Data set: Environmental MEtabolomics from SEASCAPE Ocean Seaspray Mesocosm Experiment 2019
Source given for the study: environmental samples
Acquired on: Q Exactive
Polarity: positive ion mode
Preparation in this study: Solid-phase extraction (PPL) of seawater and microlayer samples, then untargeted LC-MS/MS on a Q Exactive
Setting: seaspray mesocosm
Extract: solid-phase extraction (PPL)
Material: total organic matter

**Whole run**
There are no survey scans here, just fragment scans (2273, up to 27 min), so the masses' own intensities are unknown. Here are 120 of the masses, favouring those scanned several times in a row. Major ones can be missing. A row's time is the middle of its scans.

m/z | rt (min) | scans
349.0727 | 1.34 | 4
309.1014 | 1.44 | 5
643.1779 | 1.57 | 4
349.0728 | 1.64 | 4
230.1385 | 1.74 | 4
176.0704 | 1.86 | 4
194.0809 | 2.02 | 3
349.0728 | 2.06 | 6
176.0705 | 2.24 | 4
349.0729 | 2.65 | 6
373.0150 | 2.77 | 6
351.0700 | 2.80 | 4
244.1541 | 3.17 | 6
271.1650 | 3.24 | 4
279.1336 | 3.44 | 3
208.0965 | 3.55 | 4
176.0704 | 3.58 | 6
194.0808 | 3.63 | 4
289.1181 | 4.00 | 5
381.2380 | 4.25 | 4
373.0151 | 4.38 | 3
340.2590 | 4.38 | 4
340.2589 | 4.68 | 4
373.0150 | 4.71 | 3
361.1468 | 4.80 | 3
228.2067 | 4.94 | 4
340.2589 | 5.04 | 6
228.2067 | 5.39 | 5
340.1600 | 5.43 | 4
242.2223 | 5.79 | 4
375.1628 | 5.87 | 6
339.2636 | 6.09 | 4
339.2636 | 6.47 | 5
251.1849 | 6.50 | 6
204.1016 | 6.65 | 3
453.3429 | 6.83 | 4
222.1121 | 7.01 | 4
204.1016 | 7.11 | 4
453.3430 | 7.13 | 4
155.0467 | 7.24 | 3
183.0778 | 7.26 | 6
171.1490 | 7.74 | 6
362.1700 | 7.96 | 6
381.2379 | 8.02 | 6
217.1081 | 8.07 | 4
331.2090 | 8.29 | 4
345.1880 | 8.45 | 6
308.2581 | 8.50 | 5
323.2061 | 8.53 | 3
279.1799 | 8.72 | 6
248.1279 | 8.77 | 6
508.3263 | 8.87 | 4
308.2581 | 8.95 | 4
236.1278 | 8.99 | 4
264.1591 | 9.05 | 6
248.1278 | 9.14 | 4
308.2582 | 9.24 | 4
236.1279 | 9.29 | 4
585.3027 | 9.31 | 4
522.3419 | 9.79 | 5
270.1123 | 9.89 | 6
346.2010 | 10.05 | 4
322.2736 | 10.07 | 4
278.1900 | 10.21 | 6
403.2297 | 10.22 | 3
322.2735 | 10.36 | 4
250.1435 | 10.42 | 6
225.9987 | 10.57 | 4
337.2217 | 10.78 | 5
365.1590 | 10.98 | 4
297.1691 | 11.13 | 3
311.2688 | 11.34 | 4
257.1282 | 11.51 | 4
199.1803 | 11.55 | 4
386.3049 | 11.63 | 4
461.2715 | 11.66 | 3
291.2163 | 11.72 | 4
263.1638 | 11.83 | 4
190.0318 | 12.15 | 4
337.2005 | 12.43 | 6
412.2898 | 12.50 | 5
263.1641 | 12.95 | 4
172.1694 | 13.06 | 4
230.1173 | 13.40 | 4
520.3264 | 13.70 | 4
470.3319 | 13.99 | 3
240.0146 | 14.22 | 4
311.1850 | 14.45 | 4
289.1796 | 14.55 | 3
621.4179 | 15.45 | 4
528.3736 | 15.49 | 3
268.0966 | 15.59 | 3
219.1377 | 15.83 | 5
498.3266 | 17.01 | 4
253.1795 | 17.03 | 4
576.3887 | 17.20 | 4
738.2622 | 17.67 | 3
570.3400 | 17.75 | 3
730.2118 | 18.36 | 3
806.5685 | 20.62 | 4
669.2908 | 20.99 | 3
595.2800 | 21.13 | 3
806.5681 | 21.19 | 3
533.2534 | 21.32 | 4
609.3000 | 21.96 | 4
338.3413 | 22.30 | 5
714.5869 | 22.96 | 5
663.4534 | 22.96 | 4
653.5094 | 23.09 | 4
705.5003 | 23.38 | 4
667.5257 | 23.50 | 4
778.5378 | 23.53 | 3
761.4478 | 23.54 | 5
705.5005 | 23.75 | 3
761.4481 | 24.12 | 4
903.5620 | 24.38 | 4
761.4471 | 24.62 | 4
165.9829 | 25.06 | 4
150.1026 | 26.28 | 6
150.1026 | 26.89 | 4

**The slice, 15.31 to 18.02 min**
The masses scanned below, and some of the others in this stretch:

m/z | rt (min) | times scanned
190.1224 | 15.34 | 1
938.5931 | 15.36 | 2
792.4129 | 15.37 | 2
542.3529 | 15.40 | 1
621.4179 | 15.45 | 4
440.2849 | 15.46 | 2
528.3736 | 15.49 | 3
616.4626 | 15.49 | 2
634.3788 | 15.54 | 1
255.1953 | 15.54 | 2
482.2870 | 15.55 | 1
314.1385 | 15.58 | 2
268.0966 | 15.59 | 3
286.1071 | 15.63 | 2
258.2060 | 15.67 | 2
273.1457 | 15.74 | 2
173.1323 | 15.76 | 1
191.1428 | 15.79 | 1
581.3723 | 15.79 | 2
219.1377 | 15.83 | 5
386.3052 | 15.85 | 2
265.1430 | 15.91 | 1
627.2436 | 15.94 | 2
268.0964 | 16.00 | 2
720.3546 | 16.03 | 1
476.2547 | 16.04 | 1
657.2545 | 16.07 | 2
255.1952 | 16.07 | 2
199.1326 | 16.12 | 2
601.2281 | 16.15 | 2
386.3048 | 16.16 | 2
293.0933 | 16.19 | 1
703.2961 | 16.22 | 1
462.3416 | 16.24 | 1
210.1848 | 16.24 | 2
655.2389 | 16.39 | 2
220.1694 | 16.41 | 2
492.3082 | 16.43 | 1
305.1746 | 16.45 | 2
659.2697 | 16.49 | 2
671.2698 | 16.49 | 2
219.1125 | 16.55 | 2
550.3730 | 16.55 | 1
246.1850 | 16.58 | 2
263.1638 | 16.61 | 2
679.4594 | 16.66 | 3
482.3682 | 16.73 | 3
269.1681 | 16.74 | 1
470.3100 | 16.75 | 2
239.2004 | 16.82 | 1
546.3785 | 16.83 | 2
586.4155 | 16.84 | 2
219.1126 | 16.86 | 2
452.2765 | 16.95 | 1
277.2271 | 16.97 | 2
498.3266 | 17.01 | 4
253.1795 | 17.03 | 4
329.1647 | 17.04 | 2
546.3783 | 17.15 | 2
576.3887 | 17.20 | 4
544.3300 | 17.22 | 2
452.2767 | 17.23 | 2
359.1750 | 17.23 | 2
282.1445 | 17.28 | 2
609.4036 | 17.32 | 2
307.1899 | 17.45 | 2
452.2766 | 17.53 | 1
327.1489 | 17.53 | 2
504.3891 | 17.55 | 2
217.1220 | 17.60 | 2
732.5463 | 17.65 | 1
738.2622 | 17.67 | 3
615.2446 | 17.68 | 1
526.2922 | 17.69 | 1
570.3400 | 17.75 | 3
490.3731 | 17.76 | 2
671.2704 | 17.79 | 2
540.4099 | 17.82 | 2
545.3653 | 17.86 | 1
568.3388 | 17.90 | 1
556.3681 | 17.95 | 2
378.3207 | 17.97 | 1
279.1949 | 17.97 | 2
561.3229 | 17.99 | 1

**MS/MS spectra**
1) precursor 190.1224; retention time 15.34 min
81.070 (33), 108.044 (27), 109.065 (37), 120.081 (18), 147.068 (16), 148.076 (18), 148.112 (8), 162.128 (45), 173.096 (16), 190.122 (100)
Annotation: The ion is C12H16NO+.
Fragment ions:
- 190.122 C12H16NO+ precursor
- 173.096 C12H13O+ (NH3 lost)
- 162.128 C11H16N+ (CO lost)
- 148.112 C10H14N+ (C2H2O lost)
- 148.076 C9H10NO+ (C3H6 lost)
- 147.068 C9H9NO+•
- 120.081 C8H10N+ (C4H6O lost)
- 109.065 C7H9O+ (C5H7N lost)
- 108.044 C6H6NO+ (C6H10 lost)
- 81.070 C6H9+

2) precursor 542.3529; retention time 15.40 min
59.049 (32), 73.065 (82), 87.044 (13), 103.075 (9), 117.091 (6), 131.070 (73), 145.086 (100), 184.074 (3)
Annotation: Ion C25H52NO11+, likely [M+NH4]+ of C25H48O11; structure open.
Fragment ions:
- 145.086 C7H13O3+
- 131.070 C6H11O3+
- 117.091 C6H13O2+
- 103.075 C5H11O2+
- 87.044 C4H7O2+
- 73.065 C4H9O+
- 59.049 C3H7O+

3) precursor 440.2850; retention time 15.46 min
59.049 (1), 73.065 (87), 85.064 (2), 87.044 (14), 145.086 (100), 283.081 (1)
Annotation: Ion C20H42NO9+, likely [M+NH4]+ of C20H38O9; structure open.
Fragment ions:
- 145.086 C7H13O3+
- 87.044 C4H7O2+
- 73.065 C4H9O+

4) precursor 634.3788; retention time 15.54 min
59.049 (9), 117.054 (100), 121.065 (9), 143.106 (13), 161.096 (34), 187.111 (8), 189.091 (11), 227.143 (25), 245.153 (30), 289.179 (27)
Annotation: Ion C31H56NO12+, likely [M+NH4]+ of C31H52O12; structure open.
Fragment ions:
- 289.179 C18H25O3+
- 245.153 C16H21O2+
- 227.143 C16H19O+
- 189.091 C12H13O2+
- 187.111 C13H15O+
- 161.096 C11H13O+
- 143.106 C8H15O2+
- 121.065 C8H9O+
- 117.054 C5H9O3+
- 59.049 C3H7O+

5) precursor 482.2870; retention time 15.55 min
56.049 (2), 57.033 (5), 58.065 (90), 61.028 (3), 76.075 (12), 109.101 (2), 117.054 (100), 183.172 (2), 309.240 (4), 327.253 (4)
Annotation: Ion C22H45NO8P+, likely [M+H]+ of C22H44NO8P; structure open. Likely class: Glycerophospholipids.
Fragment ions:
- 327.253 C19H35O4+
- 117.054 C5H9O3+
- 76.075 C3H10NO+
- 58.065 C3H8N+
- 57.033 C3H5O+

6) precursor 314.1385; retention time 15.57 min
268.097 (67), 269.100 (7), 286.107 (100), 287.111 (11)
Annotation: Likely Coumarin 314, CCOC(=O)c1cc2cc3c4c(c2oc1=O)CCCN4CCC3 (C18H19NO4, [M+H]+). Likely class: Coumarins and derivatives.
Structure candidates for C18H19NO4 [M+H]+, most likely first:
- Coumarin 314, CCOC(=O)c1cc2cc3c4c(c2oc1=O)CCCN4CCC3: 0.86
- other: 0.14
Fragment ions:
- 286.107 C16H16NO4+ (C2H4 lost)
- 268.097 C16H14NO3+ (C2H6O lost)

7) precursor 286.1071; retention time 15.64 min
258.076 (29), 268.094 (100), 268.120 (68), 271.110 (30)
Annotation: The ion is C16H16NO4+. This scan alone may not settle the call.

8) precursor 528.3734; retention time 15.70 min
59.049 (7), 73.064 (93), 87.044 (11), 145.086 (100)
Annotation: Ion C25H54NO10+, likely [M+NH4]+ of C25H50O10; structure open.
Fragment ions:
- 145.086 C7H13O3+
- 87.044 C4H7O2+
- 73.064 C4H9O+
- 59.049 C3H7O+

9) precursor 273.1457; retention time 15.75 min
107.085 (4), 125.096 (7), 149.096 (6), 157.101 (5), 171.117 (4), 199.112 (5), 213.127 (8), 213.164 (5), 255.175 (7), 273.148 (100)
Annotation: Fragments with one fitting formula: 149.096 C10H13O+, 125.096 C8H13O+, 107.085 C8H11+. No formula scored well. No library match.

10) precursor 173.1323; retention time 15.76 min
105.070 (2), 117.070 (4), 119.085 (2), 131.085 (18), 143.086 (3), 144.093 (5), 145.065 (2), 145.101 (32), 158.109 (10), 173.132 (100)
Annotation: The ion is C13H17+.
Fragment ions:
- 173.132 C13H17+ precursor
- 158.109 C12H14+•
- 145.101 C11H13+ (C2H4 lost)
- 144.093 C11H12+•
- 143.086 C11H11+ (C2H6 lost)
- 131.085 C10H11+ (C3H6 lost)
- 119.085 C9H11+ (C4H6 lost)
- 117.070 C9H9+ (C4H8 lost)
- 105.070 C8H9+ (C5H8 lost)

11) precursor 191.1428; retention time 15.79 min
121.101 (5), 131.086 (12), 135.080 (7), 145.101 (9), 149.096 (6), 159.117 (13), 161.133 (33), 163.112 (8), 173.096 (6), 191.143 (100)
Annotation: The ion is C13H19O+.
Fragment ions:
- 191.143 C13H19O+ precursor
- 163.112 C11H15O+ (C2H4 lost)
- 161.133 C12H17+ (CH2O lost)
- 159.117 C12H15+ (CH4O lost)
- 149.096 C10H13O+ (C3H6 lost)
- 145.101 C11H13+ (C2H6O lost)
- 135.080 C9H11O+ (C4H8 lost)
- 131.086 C10H11+ (C3H8O lost)
- 121.101 C9H13+ (C4H6O lost)

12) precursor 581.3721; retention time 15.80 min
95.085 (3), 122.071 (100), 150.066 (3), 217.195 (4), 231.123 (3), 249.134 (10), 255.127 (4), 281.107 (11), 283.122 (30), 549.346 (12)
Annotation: Neutral losses: CH4O to 549.346. Fragments with one fitting formula: 122.071 C6H8N3+. Candidate ion formulas, none certain: C30H53N4O5S+ 0.43. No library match.

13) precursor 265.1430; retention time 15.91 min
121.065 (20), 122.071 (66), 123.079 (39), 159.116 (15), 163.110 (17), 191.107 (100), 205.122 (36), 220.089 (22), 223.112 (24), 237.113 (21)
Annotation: The ion is C15H21O4+.
Fragment ions:
- 237.113 C13H17O4+ (C2H4 lost)
- 205.122 C13H17O2+ (C2H4O2 lost)
- 191.107 C12H15O2+ (C3H6O2 lost)
- 159.116 C12H15+
- 121.065 C8H9O+

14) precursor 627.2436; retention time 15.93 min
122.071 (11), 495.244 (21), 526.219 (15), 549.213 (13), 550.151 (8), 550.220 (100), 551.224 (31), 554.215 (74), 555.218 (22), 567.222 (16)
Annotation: Neutral losses: C2H4O2 to 567.222. Fragments with one fitting formula: 122.071 C6H8N3+. No formula scored well. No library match.

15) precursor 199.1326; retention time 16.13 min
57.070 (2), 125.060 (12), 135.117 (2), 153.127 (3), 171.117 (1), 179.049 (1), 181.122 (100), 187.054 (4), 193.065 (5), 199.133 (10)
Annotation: The ion is C11H19O3+.
Fragment ions:
- 199.133 C11H19O3+ precursor
- 181.122 C11H17O2+ (H2O lost)
- 125.060 C7H9O2+ (C4H10O lost)

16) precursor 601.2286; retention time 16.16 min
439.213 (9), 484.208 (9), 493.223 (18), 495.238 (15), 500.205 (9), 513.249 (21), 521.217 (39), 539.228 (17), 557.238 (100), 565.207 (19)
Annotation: Ion C32H33N4O8+, likely [M+H]+ of C32H32N4O8; structure open.
Fragment ions:
- 565.207 C32H29N4O6+ (2 H2O lost)
- 557.238 C31H33N4O6+ (CO2 lost)
- 539.228 C31H31N4O5+ (CH2O3 lost)
- 513.249 C30H33N4O4+ (C2O4 lost)
- 495.238 C30H31N4O3+
- 439.213 C27H27N4O2+

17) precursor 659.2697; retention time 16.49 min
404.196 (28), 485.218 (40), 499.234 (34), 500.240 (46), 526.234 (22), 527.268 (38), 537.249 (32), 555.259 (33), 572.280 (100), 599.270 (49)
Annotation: Ion C35H39N4O9+, likely [M+H]+ of C35H38N4O9; structure open. This scan alone may not settle the call.
Fragment ions:
- 527.268 C33H37NO5+•
- 526.234 C31H32N3O5+
- 404.196 C24H26N3O3+

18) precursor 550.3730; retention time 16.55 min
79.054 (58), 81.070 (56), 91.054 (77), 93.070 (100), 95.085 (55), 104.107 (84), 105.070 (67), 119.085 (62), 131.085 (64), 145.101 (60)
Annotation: Best ion formula, uncertain: C31H52NO7+.
Fragment ions:
- 145.101 C11H13+
- 131.085 C10H11+
- 119.085 C9H11+
- 105.070 C8H9+
- 104.107 C5H14NO+
- 95.085 C7H11+
- 93.070 C7H9+
- 91.054 C7H7+
- 81.070 C6H9+
- 79.054 C6H7+

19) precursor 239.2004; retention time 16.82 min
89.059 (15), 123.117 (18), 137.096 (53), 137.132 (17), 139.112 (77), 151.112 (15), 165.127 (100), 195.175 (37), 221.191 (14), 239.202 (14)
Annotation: The ion is C15H27O2+.
Fragment ions:
- 239.202 C15H27O2+ precursor
- 221.191 C15H25O+ (H2O lost)
- 195.175 C13H23O+ (C2H4O lost)
- 165.127 C11H17O+ (C4H10O lost)
- 151.112 C10H15O+ (C5H12O lost)
- 139.112 C9H15O+
- 137.132 C10H17+
- 137.096 C9H13O+
- 123.117 C9H15+

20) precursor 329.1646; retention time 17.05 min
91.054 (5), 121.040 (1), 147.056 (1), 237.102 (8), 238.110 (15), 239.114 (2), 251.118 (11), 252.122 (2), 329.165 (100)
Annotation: Ion C22H21N2O+, likely [M+H]+ of C22H20N2O; structure open.
Fragment ions:
- 329.165 C22H21N2O+ precursor
- 251.118 C16H15N2O+ (C6H6 lost)
- 238.110 C15H14N2O+•
- 237.102 C15H13N2O+ (C7H8 lost)
- 91.054 C7H7+

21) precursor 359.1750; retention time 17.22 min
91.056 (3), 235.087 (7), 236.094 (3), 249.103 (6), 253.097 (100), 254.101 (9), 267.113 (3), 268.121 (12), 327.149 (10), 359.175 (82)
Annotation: Ion C23H23N2O2+, likely [M+H]+ of C23H22N2O2; structure open.
Fragment ions:
- 359.175 C23H23N2O2+ precursor
- 327.149 C22H19N2O+ (CH4O lost)
- 268.121 C16H16N2O2+•
- 253.097 C15H13N2O2+
- 249.103 C16H13N2O+
- 235.087 C15H11N2O+

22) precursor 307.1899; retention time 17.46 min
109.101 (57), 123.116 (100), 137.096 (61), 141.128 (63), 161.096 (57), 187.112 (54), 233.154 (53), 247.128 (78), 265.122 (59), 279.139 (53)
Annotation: Ion C18H27O4+, likely [M+H]+ of C18H26O4; structure open.
Structure candidates for C18H26O4 [M+H]+, most likely first:
- CCC1=C(C)C(O)(C=CC(C)=CC(=O)OC)C(C)(C)CC1=O: 0.26
- CC(=O)OC1CCC2(C)C3(C)CCC(C)=CC3OC1C21CO1: 0.13
- CC(=O)OC1CC2OC3C=C(C)CCC3(C)C1(C)C21OC1C: 0.07
- other: 0.54
Fragment ions:
- 233.154 C15H21O2+ (C3H6O2 lost)
- 187.112 C13H15O+
- 161.096 C11H13O+
- 141.128 C9H17O+
- 137.096 C9H13O+
- 123.116 C9H15+
- 109.101 C8H13+

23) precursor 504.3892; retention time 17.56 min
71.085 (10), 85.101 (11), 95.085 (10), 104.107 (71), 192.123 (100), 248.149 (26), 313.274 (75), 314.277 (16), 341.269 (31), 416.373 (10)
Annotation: Candidate ion formulas, none certain: C27H54NO7+ 0.78. Under C27H54NO7+: fragments: 416.373 C24H50NO4+, 341.269 C20H37O4+, 313.274 C19H37O3+, 248.149 C11H22NO5+, 192.123 C8H18NO4+, 95.085 C7H11+, 85.101 C6H13+, 71.085 C5H11+. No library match.

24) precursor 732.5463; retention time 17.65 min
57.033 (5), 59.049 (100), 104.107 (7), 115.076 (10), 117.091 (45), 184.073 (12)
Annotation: Best structure, with high confidence: PPG (12), CC(O)COC(C)COC(C)COC(C)COC(C)COC(C)COC(C)COC(C)COC(C)COC(C)COC(C)COC(C)CO (C36H74O13, [M+NH4]+). Likely class: Organooxygen compounds.
Structure candidates for C36H74O13 [M+NH4]+, most likely first:
- PPG (12), CC(O)COC(C)COC(C)COC(C)COC(C)COC(C)COC(C)COC(C)COC(C)COC(C)COC(C)COC(C)CO: 0.93
- other: 0.07
Fragment ions:
- 117.091 C6H13O2+
- 115.076 C6H11O2+
- 59.049 C3H7O+
- 57.033 C3H5O+

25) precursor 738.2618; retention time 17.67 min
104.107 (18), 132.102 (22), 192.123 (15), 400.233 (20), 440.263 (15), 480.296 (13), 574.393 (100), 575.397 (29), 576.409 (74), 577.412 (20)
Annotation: Fragments with one fitting formula: 132.102 C6H14NO2+, 104.107 C5H14NO+. No formula scored well. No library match.

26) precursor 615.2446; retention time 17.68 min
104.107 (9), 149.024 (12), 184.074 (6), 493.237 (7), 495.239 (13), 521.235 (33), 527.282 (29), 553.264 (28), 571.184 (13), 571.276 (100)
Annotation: The ion is C33H35N4O8+. This scan alone may not settle the call. Much of the strong signal is not assigned to this ion.

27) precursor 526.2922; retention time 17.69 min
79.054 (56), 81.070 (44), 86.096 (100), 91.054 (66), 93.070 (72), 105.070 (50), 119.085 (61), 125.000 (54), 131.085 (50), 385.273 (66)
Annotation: The ion is C27H45NO7P+. Likely class: Glycerophospholipids.
Fragment ions:
- 385.273 C25H37O3+
- 131.085 C10H11+
- 125.000 C2H6O4P+
- 119.085 C9H11+
- 105.070 C8H9+
- 93.070 C7H9+
- 91.054 C7H7+
- 86.096 C5H12N+
- 81.070 C6H9+
- 79.054 C6H7+

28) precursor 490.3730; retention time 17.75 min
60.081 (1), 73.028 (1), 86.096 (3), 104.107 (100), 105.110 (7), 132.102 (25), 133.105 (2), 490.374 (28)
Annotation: [M+H]+ of C26H51NO7; probably LDGCC 16:0, CCCCCCCCCCCCCCCC(=O)OCC(O)COC(OCC[N+](C)(C)C)C(=O)[O-] or a near isomer.
Fragment ions:
- 490.374 C26H52NO7+ precursor
- 132.102 C6H14NO2+
- 104.107 C5H14NO+

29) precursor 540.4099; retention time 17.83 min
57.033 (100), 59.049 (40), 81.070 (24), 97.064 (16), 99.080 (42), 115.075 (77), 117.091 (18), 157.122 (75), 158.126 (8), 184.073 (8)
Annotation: Ion C27H58NO9+, likely [M+NH4]+ of C27H54O9; structure open. Likely class: Organooxygen compounds.
Structure candidates for C27H54O9 [M+NH4]+, most likely first:
- C=CCOCC(C)OCC(C)OCC(C)OCC(C)OCC(C)OCC(C)OCC(C)OCC(C)O (in silico): 0.19
- C=CCOC(C)COC(C)COC(C)COC(C)COC(C)COC(C)COC(C)COC(C)CO (in silico): 0.03
- other: 0.78
Fragment ions:
- 157.122 C9H17O2+
- 117.091 C6H13O2+
- 115.075 C6H11O2+
- 99.080 C6H11O+
- 97.064 C6H9O+
- 81.070 C6H9+
- 59.049 C3H7O+
- 57.033 C3H5O+

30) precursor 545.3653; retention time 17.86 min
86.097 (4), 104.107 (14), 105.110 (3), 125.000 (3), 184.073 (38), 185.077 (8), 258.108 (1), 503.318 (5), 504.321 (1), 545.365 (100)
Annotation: Appears at about the same time as scan 29, and the two masses fit one molecule, C27H54O9, as [M+NH4]+ there and [M+Na]+ here. Going by this scan only: Neutral losses: C3H6 to 503.318. Fragments with one fitting formula: 104.107 C5H14NO+. No formula scored well. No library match.

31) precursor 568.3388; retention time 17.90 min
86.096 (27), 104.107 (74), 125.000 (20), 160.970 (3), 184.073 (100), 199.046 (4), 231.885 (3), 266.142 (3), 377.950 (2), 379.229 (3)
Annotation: Fragments are those of a lysophosphatidylcholine. Mass fits LPC 22:6, C30H50NO7P, as [M+H]+. The chain is known only by its carbons and double bonds.
Fragment ions:
- 184.073 C5H15NO4P+
- 125.000 C2H6O4P+
- 104.107 C5H14NO+
- 86.096 C5H12N+

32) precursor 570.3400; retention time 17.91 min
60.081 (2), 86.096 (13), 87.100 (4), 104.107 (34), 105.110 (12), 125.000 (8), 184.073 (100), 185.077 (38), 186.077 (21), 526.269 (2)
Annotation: Fragments with one fitting formula: 104.107 C5H14NO+, 86.096 C5H12N+. No formula scored well. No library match.

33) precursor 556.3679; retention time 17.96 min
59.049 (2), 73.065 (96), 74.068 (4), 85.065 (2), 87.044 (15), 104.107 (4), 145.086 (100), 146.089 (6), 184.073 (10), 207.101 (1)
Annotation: Ion C26H54NO11+, likely [M+NH4]+ of C26H50O11; structure open.
Fragment ions:
- 145.086 C7H13O3+
- 87.044 C4H7O2+
- 73.065 C4H9O+

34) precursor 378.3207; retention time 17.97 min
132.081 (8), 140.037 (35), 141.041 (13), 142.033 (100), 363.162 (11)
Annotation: Best ion formula, uncertain: C20H44NO5+. This scan alone may not settle the call.

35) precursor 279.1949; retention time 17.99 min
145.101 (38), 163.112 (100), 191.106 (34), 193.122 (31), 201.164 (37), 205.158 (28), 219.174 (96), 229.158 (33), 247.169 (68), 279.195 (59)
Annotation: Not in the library, but it fragments like Methyl jasmonate (CCC=CCC1C(=O)CCC1CC(=O)OC) offset by +54.0470 = +C4H6. 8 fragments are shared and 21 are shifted. Likely C17H26O3, observed as [M+H]+. The formula is firmer than the structure.
Fragment ions:
- 279.195 C17H27O3+ precursor
- 247.169 C16H23O2+ (CH4O lost)
- 229.158 C16H21O+
- 219.174 C15H23O+ (C2H4O2 lost)
- 205.158 C14H21O+ (C3H6O2 lost)
- 201.164 C15H21+ (C2H6O3 lost)
- 193.122 C12H17O2+ (C5H10O lost)
- 191.106 C12H15O2+ (C5H12O lost)
- 163.112 C11H15O+
- 145.101 C11H13+

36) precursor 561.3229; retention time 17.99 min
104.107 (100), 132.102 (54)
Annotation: Comes out with scan 33, and the two masses fit one molecule, C26H50O11, as [M+NH4]+ there and [M+Na]+ here. That would make the ion C26H50NaO11+.

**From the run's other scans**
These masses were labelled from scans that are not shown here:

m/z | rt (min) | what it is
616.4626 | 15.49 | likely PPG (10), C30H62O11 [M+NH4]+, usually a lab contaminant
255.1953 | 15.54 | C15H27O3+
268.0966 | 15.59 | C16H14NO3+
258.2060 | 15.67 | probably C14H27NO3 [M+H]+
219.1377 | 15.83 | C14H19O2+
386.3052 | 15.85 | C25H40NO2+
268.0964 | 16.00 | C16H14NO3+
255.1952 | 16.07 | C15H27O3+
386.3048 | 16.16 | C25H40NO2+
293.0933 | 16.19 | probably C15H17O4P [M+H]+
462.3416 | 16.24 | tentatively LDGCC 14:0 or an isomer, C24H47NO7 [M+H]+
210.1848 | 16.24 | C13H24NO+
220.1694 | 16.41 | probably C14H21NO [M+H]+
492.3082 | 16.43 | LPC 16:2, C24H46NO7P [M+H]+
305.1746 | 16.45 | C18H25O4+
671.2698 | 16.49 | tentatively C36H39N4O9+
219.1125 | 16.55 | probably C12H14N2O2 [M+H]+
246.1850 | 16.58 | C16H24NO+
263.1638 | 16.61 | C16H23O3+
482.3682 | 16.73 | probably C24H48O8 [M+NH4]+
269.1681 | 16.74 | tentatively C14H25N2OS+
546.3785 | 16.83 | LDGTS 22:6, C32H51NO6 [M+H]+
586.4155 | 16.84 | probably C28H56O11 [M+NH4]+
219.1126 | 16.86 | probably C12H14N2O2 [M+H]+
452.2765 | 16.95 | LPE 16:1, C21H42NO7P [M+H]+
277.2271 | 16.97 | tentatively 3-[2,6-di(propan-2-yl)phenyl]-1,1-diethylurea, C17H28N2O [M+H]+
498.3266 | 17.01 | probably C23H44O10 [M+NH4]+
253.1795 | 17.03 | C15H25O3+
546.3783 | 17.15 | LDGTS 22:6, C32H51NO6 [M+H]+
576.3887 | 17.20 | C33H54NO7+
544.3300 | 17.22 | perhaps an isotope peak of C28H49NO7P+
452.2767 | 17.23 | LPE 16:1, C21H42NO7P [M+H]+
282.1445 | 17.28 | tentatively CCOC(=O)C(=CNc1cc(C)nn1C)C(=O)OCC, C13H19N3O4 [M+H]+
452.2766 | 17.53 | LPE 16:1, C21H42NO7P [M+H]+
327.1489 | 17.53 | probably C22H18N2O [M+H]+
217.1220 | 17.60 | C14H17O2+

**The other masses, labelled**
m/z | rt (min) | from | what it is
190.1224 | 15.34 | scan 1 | C12H16NO+
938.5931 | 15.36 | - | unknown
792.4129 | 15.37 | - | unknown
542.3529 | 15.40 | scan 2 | probably C25H48O11 [M+NH4]+
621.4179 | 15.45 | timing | probably [M+Na]+ of the molecule that gives 616.4626 (likely PPG (10)), usually a lab contaminant
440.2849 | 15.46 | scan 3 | probably C20H38O9 [M+NH4]+
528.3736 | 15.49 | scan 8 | probably C25H50O10 [M+NH4]+
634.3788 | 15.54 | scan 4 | probably C31H52O12 [M+NH4]+
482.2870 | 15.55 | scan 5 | probably C22H44NO8P [M+H]+
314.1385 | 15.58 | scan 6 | likely Coumarin 314, C18H19NO4 [M+H]+, usually a lab contaminant
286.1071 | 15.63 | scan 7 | probably C16H16NO4+
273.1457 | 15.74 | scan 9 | unknown
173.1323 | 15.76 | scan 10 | C13H17+
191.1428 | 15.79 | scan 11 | C13H19O+
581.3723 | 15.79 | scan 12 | unknown
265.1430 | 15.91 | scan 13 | C15H21O4+
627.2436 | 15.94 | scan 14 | unknown
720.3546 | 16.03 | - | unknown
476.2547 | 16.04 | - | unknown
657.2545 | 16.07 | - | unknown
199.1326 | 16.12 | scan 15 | C11H19O3+
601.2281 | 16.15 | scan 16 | probably C32H32N4O8 [M+H]+
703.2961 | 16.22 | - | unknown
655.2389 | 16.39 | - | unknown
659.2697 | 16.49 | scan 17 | probably C35H38N4O9 [M+H]+
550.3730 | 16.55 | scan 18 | tentatively C31H52NO7+
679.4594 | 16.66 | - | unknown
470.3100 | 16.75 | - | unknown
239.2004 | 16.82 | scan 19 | C15H27O2+
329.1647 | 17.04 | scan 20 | probably C22H20N2O [M+H]+
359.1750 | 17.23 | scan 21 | probably C23H22N2O2 [M+H]+
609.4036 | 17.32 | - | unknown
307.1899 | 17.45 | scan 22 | probably C18H26O4 [M+H]+
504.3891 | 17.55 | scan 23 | unknown
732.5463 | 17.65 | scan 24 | PPG (12), C36H74O13 [M+NH4]+, usually a lab contaminant
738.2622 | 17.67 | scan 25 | unknown
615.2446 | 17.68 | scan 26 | probably C33H35N4O8+ (the spectrum may be mixed)
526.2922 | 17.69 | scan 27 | C27H45NO7P+
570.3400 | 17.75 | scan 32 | unknown
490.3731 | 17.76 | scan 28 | likely LDGCC 16:0 or an isomer, C26H51NO7 [M+H]+
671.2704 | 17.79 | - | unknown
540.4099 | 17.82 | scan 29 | probably C27H54O9 [M+NH4]+
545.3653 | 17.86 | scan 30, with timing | probably [M+Na]+ of the molecule that gives 540.4099 (C27H54O9)
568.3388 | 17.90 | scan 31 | LPC 22:6, C30H50NO7P [M+H]+
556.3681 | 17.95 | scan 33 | probably C26H50O11 [M+NH4]+
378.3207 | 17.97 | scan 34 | tentatively C20H44NO5+
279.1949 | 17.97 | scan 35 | probably C17H26O3 [M+H]+
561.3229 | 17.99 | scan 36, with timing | probably [M+Na]+ of the molecule that gives 556.3681 (C26H50O11)

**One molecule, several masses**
- At 15.49 min, 2 masses probably come from one molecule, likely PPG (10) (C30H62O11), usually a lab contaminant: 616.4626 [M+NH4]+ and 621.4179 [M+Na]+.
- At 17.82 min, 2 masses probably come from one molecule, C27H54O9: 540.4099 [M+NH4]+ and 545.3653 [M+Na]+.
- At 17.95 min, 2 masses probably come from one molecule, C26H50O11: 556.3681 [M+NH4]+ and 561.3229 [M+Na]+.